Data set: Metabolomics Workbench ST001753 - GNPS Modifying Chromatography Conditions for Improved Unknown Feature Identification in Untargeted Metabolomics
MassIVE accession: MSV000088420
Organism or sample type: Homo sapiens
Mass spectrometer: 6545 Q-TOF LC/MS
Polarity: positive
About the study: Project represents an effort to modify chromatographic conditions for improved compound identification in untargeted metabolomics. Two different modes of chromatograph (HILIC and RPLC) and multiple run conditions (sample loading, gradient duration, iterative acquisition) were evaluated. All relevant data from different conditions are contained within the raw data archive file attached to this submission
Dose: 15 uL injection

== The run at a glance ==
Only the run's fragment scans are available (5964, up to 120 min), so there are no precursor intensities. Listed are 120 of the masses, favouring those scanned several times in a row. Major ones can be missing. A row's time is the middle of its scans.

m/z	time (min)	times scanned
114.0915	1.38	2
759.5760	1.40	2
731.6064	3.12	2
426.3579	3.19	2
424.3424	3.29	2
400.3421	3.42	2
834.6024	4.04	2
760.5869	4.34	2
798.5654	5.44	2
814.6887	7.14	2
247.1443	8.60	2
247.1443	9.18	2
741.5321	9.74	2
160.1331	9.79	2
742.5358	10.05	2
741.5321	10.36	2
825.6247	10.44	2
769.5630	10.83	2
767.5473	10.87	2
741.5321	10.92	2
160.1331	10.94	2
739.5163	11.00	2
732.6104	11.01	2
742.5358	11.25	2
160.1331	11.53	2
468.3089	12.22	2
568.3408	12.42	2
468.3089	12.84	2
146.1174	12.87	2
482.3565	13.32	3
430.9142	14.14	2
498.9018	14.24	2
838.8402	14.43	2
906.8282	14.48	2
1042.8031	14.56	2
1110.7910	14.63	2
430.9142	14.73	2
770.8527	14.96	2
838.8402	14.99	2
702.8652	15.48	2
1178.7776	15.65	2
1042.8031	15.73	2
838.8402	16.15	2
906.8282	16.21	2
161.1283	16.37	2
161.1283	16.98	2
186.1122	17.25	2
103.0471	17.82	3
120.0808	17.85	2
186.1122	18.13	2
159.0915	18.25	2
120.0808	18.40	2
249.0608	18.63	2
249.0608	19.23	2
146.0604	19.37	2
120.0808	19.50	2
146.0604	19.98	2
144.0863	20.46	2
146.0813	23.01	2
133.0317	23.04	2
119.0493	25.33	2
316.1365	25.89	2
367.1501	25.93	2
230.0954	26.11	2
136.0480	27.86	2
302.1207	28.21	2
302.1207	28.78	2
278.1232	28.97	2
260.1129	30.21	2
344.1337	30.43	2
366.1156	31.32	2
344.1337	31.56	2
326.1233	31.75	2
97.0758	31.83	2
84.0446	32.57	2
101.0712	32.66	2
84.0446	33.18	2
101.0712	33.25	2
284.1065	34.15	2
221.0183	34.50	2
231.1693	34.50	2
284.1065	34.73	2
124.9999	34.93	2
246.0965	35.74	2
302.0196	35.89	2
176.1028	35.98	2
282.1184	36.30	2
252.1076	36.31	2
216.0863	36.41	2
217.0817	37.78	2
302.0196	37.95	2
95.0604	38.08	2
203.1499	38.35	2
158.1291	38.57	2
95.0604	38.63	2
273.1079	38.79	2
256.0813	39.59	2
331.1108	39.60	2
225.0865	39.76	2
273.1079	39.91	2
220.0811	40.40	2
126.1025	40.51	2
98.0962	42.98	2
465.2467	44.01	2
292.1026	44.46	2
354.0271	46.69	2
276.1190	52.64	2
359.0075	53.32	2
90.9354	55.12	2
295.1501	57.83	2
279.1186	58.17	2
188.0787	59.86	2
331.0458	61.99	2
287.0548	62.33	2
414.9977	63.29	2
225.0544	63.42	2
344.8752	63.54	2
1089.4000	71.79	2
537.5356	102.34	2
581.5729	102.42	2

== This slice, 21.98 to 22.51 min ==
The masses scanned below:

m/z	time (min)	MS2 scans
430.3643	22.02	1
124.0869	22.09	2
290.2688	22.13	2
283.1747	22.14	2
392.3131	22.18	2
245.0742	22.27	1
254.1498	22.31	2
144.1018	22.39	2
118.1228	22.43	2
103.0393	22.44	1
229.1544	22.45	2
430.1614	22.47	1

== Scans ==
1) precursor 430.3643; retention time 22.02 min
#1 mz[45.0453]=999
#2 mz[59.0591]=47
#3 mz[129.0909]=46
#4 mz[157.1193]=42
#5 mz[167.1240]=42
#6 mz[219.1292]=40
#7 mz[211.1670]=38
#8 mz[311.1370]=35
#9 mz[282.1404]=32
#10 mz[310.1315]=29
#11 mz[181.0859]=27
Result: Candidate ion formulas, none certain: C23H48N3O4+, score 0.19. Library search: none.

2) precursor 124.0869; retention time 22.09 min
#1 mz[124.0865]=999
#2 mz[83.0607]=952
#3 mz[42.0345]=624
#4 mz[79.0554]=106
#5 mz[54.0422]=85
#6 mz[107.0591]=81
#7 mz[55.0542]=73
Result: Composition C6H10N3+; not identified further.
Assigned peaks: 42.0345 C2H4N+ (C4H6N2 lost); 55.0542 C4H7+ (C2H3N3 lost); 83.0607 C4H7N2+ (C2H3N lost); 124.0865 precursor

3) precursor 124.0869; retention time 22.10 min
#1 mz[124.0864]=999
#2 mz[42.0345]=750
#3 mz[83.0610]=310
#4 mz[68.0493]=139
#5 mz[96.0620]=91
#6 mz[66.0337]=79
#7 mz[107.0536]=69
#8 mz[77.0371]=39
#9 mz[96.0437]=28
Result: Composition C6H10N3+; not identified further.
Assigned peaks: 42.0345 C2H4N+ (C4H6N2 lost); 66.0337 C4H4N+ (C2H6N2 lost); 68.0493 C4H6N+ (C2H4N2 lost); 83.0610 C4H7N2+ (C2H3N lost); 124.0864 precursor

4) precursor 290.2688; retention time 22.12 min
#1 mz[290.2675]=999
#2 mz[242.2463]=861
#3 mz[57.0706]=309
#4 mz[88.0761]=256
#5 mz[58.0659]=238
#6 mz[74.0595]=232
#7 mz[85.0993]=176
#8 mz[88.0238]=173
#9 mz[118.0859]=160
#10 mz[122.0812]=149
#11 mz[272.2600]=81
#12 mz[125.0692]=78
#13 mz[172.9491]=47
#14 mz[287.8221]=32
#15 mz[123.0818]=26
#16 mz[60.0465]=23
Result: Composition C16H36NO3+; not identified further.
Assigned peaks: 57.0706 C4H9+; 58.0659 C3H8N+; 74.0595 C3H8NO+; 88.0761 C4H10NO+; 118.0859 C5H12NO2+; 122.0812 C4H12NO3+; 242.2463 C15H32NO+ (CH4O2 lost); 290.2675 precursor
Ranked candidates for C16H35NO3 [M+H]+: N,N-bis(2-hydroxyethyl)dodecan-1-amine oxide, CCCCCCCCCCCC[N+]([O-])(CCO)CCO: 52%; none of these: 48%

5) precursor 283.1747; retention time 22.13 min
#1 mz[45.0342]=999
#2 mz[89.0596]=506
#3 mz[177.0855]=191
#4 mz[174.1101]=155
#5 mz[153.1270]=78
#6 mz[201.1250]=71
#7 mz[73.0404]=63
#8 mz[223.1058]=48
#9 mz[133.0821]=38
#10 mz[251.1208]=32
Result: [M+H]+ of C12H26O7; best candidate, uncertain: Hexaethylene glycol, OCCOCCOCCOCCOCCOCCO. Likely class: Organooxygen compounds.
Assigned peaks: 45.0342 C2H5O+; 89.0596 C4H9O2+; 153.1270 C10H17O+
Ranked candidates for C12H26O7 [M+H]+: Hexaethylene glycol, OCCOCCOCCOCCOCCOCCO: 68%; none of these: 32%

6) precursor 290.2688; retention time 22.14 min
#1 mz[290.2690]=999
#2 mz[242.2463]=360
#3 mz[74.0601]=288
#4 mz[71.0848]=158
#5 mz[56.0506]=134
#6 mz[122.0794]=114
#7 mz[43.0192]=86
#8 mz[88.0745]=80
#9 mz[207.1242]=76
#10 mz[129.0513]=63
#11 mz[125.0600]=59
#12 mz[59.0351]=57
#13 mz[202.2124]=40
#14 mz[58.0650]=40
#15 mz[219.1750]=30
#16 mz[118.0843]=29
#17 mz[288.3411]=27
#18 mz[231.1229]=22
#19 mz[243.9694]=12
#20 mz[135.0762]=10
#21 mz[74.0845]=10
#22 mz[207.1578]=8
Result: [M+H]+ of C16H35NO3; a weak lead is N,N-bis(2-hydroxyethyl)dodecan-1-amine oxide, CCCCCCCCCCCC[N+]([O-])(CCO)CCO or something close to it. This scan alone may not settle the call.
Assigned peaks: 58.0650 C3H8N+; 71.0848 C5H11+; 74.0601 C3H8NO+; 242.2463 C15H32NO+ (CH4O2 lost); 290.2690 precursor

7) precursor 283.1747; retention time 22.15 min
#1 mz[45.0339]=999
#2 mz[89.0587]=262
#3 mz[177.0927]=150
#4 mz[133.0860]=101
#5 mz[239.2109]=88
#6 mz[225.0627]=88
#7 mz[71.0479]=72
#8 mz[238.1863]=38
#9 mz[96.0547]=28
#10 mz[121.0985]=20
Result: [M+H]+ of C12H26O7; best candidate, uncertain: Hexaethylene glycol, OCCOCCOCCOCCOCCOCCO. The call may need more than this one scan.
Assigned peaks: 45.0339 C2H5O+; 89.0587 C4H9O2+; 133.0860 C6H13O3+
Ranked candidates for C12H26O7 [M+H]+: Hexaethylene glycol, OCCOCCOCCOCCOCCOCCO: 59%; none of these: 41%

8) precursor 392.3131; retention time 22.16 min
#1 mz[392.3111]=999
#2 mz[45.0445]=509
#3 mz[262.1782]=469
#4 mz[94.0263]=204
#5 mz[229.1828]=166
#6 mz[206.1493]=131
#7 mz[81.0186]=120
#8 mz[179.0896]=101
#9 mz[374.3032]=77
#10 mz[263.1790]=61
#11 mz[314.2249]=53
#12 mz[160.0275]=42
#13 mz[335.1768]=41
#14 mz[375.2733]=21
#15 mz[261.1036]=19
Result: Losses from the precursor: H2O to 374.3032. Candidate ion formulas, none certain: C19H42N3O5+, score 0.56. The first would be C19H41N3O5 as [M+H]+. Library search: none.

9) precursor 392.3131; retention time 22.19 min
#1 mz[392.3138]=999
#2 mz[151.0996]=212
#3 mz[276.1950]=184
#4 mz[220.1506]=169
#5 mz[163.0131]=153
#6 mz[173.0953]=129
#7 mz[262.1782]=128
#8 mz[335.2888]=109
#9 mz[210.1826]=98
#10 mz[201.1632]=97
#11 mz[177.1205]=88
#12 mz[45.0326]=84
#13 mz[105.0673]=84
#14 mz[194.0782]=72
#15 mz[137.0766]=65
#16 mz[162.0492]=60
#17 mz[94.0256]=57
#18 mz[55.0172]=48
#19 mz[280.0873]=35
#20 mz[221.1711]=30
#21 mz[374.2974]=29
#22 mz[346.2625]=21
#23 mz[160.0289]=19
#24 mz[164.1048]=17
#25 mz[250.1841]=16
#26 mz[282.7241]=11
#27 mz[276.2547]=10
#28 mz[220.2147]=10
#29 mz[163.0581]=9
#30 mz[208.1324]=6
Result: Small ions: 55.0172 C3H3O+, 45.0326 C2H5O+. Formula: undetermined. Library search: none.

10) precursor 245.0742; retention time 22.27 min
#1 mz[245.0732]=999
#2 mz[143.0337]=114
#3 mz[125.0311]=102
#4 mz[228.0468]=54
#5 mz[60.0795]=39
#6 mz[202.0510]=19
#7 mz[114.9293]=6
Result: Tentative composition C7H14N2NaO6+.
Assigned peaks: 125.0311 C3H6N2NaO2+; 143.0337 C6H7O4+; 228.0468 C7H11NNaO6+ (NH3 lost); 245.0732 precursor

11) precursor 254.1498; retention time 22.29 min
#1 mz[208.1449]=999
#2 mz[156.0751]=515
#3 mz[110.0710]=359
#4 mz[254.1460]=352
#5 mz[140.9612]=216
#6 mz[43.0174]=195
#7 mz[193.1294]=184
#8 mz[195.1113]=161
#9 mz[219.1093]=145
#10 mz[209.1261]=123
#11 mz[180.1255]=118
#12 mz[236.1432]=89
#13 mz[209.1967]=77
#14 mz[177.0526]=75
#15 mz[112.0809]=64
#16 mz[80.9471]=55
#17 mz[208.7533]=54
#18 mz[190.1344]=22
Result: Tentative composition C12H20N3O3+. This scan alone may not settle the call.
Assigned peaks: 43.0174 C2H3O+; 110.0710 C5H8N3+; 180.1255 C10H16N2O+•; 208.1449 C11H18N3O+ (CH2O2 lost)
Ranked candidates for C12H19N3O3 [M+H]+: CC(C)CCC(=O)NC(Cc1cnc[nH]1)C(=O)O (in silico): 8%; 2-(hexanoylamino)-3-(1H-imidazol-5-yl)propanoic acid, CCCCCC(=O)NC(Cc1cnc[nH]1)C(=O)O: 3%; none of these: 89%

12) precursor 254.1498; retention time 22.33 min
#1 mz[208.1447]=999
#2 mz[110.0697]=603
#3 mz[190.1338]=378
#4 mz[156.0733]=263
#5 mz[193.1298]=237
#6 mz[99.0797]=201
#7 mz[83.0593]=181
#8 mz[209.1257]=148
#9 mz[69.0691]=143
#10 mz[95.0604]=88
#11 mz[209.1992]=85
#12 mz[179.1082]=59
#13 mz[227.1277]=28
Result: Tentative composition C12H20N3O3+. This scan alone may not settle the call.
Assigned peaks: 69.0691 C5H9+; 83.0593 C4H7N2+; 95.0604 C5H7N2+; 99.0797 C6H11O+; 190.1338 C11H16N3+ (CH2O2 + H2O lost); 208.1447 C11H18N3O+ (CH2O2 lost)
Ranked candidates for C12H19N3O3 [M+H]+: CC(C)CCC(=O)NC(Cc1cnc[nH]1)C(=O)O (in silico): 8%; 2-(hexanoylamino)-3-(1H-imidazol-5-yl)propanoic acid, CCCCCC(=O)NC(Cc1cnc[nH]1)C(=O)O: 3%; none of these: 89%

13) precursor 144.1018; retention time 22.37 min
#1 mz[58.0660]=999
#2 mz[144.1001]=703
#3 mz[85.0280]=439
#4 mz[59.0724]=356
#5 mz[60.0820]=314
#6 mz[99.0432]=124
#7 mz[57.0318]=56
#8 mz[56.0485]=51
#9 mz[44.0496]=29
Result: Losses from the precursor: C2H7N to 99.0432, C3H9N to 85.0280. Small ions: 85.0280 C4H5O2+. Often a marker: 85.0280 (the acylcarnitine marker); isomers are possible. Formula: undetermined. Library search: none.

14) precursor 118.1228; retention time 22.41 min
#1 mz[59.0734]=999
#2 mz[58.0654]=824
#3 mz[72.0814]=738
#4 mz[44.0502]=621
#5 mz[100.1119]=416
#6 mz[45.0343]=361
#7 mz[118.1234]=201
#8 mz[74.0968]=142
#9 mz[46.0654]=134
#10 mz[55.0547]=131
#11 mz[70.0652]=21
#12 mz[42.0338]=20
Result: Likely N,N-Diethylethanolamine, CCN(CC)CCO (C6H15NO, [M+H]+). Likely class: Organonitrogen compounds.
Assigned peaks: 44.0502 C2H6N+ (C4H10O lost); 45.0343 C2H5O+ (C4H11N lost); 46.0654 C2H8N+ (C4H8O lost); 55.0547 C4H7+; 58.0654 C3H8N+ (C3H8O lost); 72.0814 C4H10N+ (C2H6O lost); 74.0968 C4H12N+ (C2H4O lost); 100.1119 C6H14N+ (H2O lost); 118.1234 precursor
Ranked candidates for C6H15NO [M+H]+: N,N-Diethylethanolamine, CCN(CC)CCO: 80%; none of these: 20%

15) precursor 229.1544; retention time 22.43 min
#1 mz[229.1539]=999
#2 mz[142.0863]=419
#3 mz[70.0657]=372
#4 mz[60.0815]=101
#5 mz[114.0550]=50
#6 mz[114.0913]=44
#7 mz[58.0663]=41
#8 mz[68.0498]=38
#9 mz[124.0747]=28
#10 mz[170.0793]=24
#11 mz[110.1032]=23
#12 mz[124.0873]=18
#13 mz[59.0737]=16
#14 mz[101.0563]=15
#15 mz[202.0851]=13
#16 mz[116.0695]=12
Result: [M]+ of C11H21N2O3; best candidate, uncertain: Tmap, CC(C(=O)N1CCCC1C(=O)[O-])[N+](C)(C)C. Likely class: Carboxylic acids and derivatives.
Assigned peaks: 60.0815 C3H10N+; 68.0498 C4H6N+; 70.0657 C4H8N+; 114.0550 C5H8NO2+; 114.0913 C6H12NO+; 124.0747 C7H10NO+; 142.0863 C7H12NO2+ (C4H9NO lost); 229.1539 precursor
Ranked candidates for C11H20N2O3 [M]+: Tmap, CC(C(=O)N1CCCC1C(=O)[O-])[N+](C)(C)C: 70%; none of these: 30%

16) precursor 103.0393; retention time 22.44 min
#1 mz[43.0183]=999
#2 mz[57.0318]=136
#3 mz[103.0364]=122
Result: [M+H]+ of C4H6O3; best candidate, uncertain: Acetoacetic acid, CC(=O)CC(=O)O. This scan alone may not settle the call.
Assigned peaks: 43.0183 C2H3O+ (C2H4O2 lost)
Ranked candidates for C4H6O3 [M+H]+: Acetoacetic acid, CC(=O)CC(=O)O: 57%; none of these: 43%

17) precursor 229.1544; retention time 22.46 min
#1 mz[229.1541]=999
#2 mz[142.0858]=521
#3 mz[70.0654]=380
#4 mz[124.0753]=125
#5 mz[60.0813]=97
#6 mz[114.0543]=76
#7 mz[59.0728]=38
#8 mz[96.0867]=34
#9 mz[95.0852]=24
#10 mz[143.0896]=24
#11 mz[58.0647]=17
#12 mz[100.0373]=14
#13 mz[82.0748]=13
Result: [M]+ of C11H21N2O3; best candidate, uncertain: Tmap, CC(C(=O)N1CCCC1C(=O)[O-])[N+](C)(C)C. Likely class: Carboxylic acids and derivatives.
Assigned peaks: 60.0813 C3H10N+; 70.0654 C4H8N+; 95.0852 C7H11+; 114.0543 C5H8NO2+; 124.0753 C7H10NO+; 142.0858 C7H12NO2+ (C4H9NO lost); 229.1541 precursor
Ranked candidates for C11H20N2O3 [M]+: Tmap, CC(C(=O)N1CCCC1C(=O)[O-])[N+](C)(C)C: 70%; none of these: 30%

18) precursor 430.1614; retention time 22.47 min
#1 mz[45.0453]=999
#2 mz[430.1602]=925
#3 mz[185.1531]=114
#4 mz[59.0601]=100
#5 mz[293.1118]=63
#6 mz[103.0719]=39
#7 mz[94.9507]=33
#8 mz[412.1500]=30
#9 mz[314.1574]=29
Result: Level 4: C20H18F3N7O | [M+H]+.
Assigned peaks: 59.0601 C2H7N2+; 430.1602 precursor

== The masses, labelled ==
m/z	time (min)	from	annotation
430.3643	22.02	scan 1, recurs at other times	not assigned (perhaps background, or a peak's tail)
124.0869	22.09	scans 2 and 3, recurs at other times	C6H10N3+ (perhaps background, or a peak's tail)
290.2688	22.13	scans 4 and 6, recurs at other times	tentatively N,N-bis(2-hydroxyethyl)dodecan-1-amine oxide or an isomer, C16H35NO3 [M+H]+, usually a lab contaminant (perhaps background, or a peak's tail)
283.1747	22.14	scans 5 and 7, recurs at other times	tentatively Hexaethylene glycol, C12H26O7 [M+H]+, usually a lab contaminant (perhaps background, or a peak's tail)
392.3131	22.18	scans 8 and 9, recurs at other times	not assigned (perhaps background, or a peak's tail)
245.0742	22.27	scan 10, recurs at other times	tentatively C7H14N2NaO6+ (perhaps background, or a peak's tail)
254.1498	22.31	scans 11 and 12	tentatively C12H20N3O3+
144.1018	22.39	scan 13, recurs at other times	not assigned (perhaps background, or a peak's tail)
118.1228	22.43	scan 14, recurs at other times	likely N,N-Diethylethanolamine, C6H15NO [M+H]+, usually a lab contaminant (perhaps background, or a peak's tail)
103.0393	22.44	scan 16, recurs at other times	tentatively Acetoacetic acid, C4H6O3 [M+H]+ (perhaps background, or a peak's tail)
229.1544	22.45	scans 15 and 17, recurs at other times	tentatively Tmap, C11H21N2O3 [M]+ (perhaps background, or a peak's tail)
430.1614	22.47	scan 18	probably C20H18F3N7O [M+H]+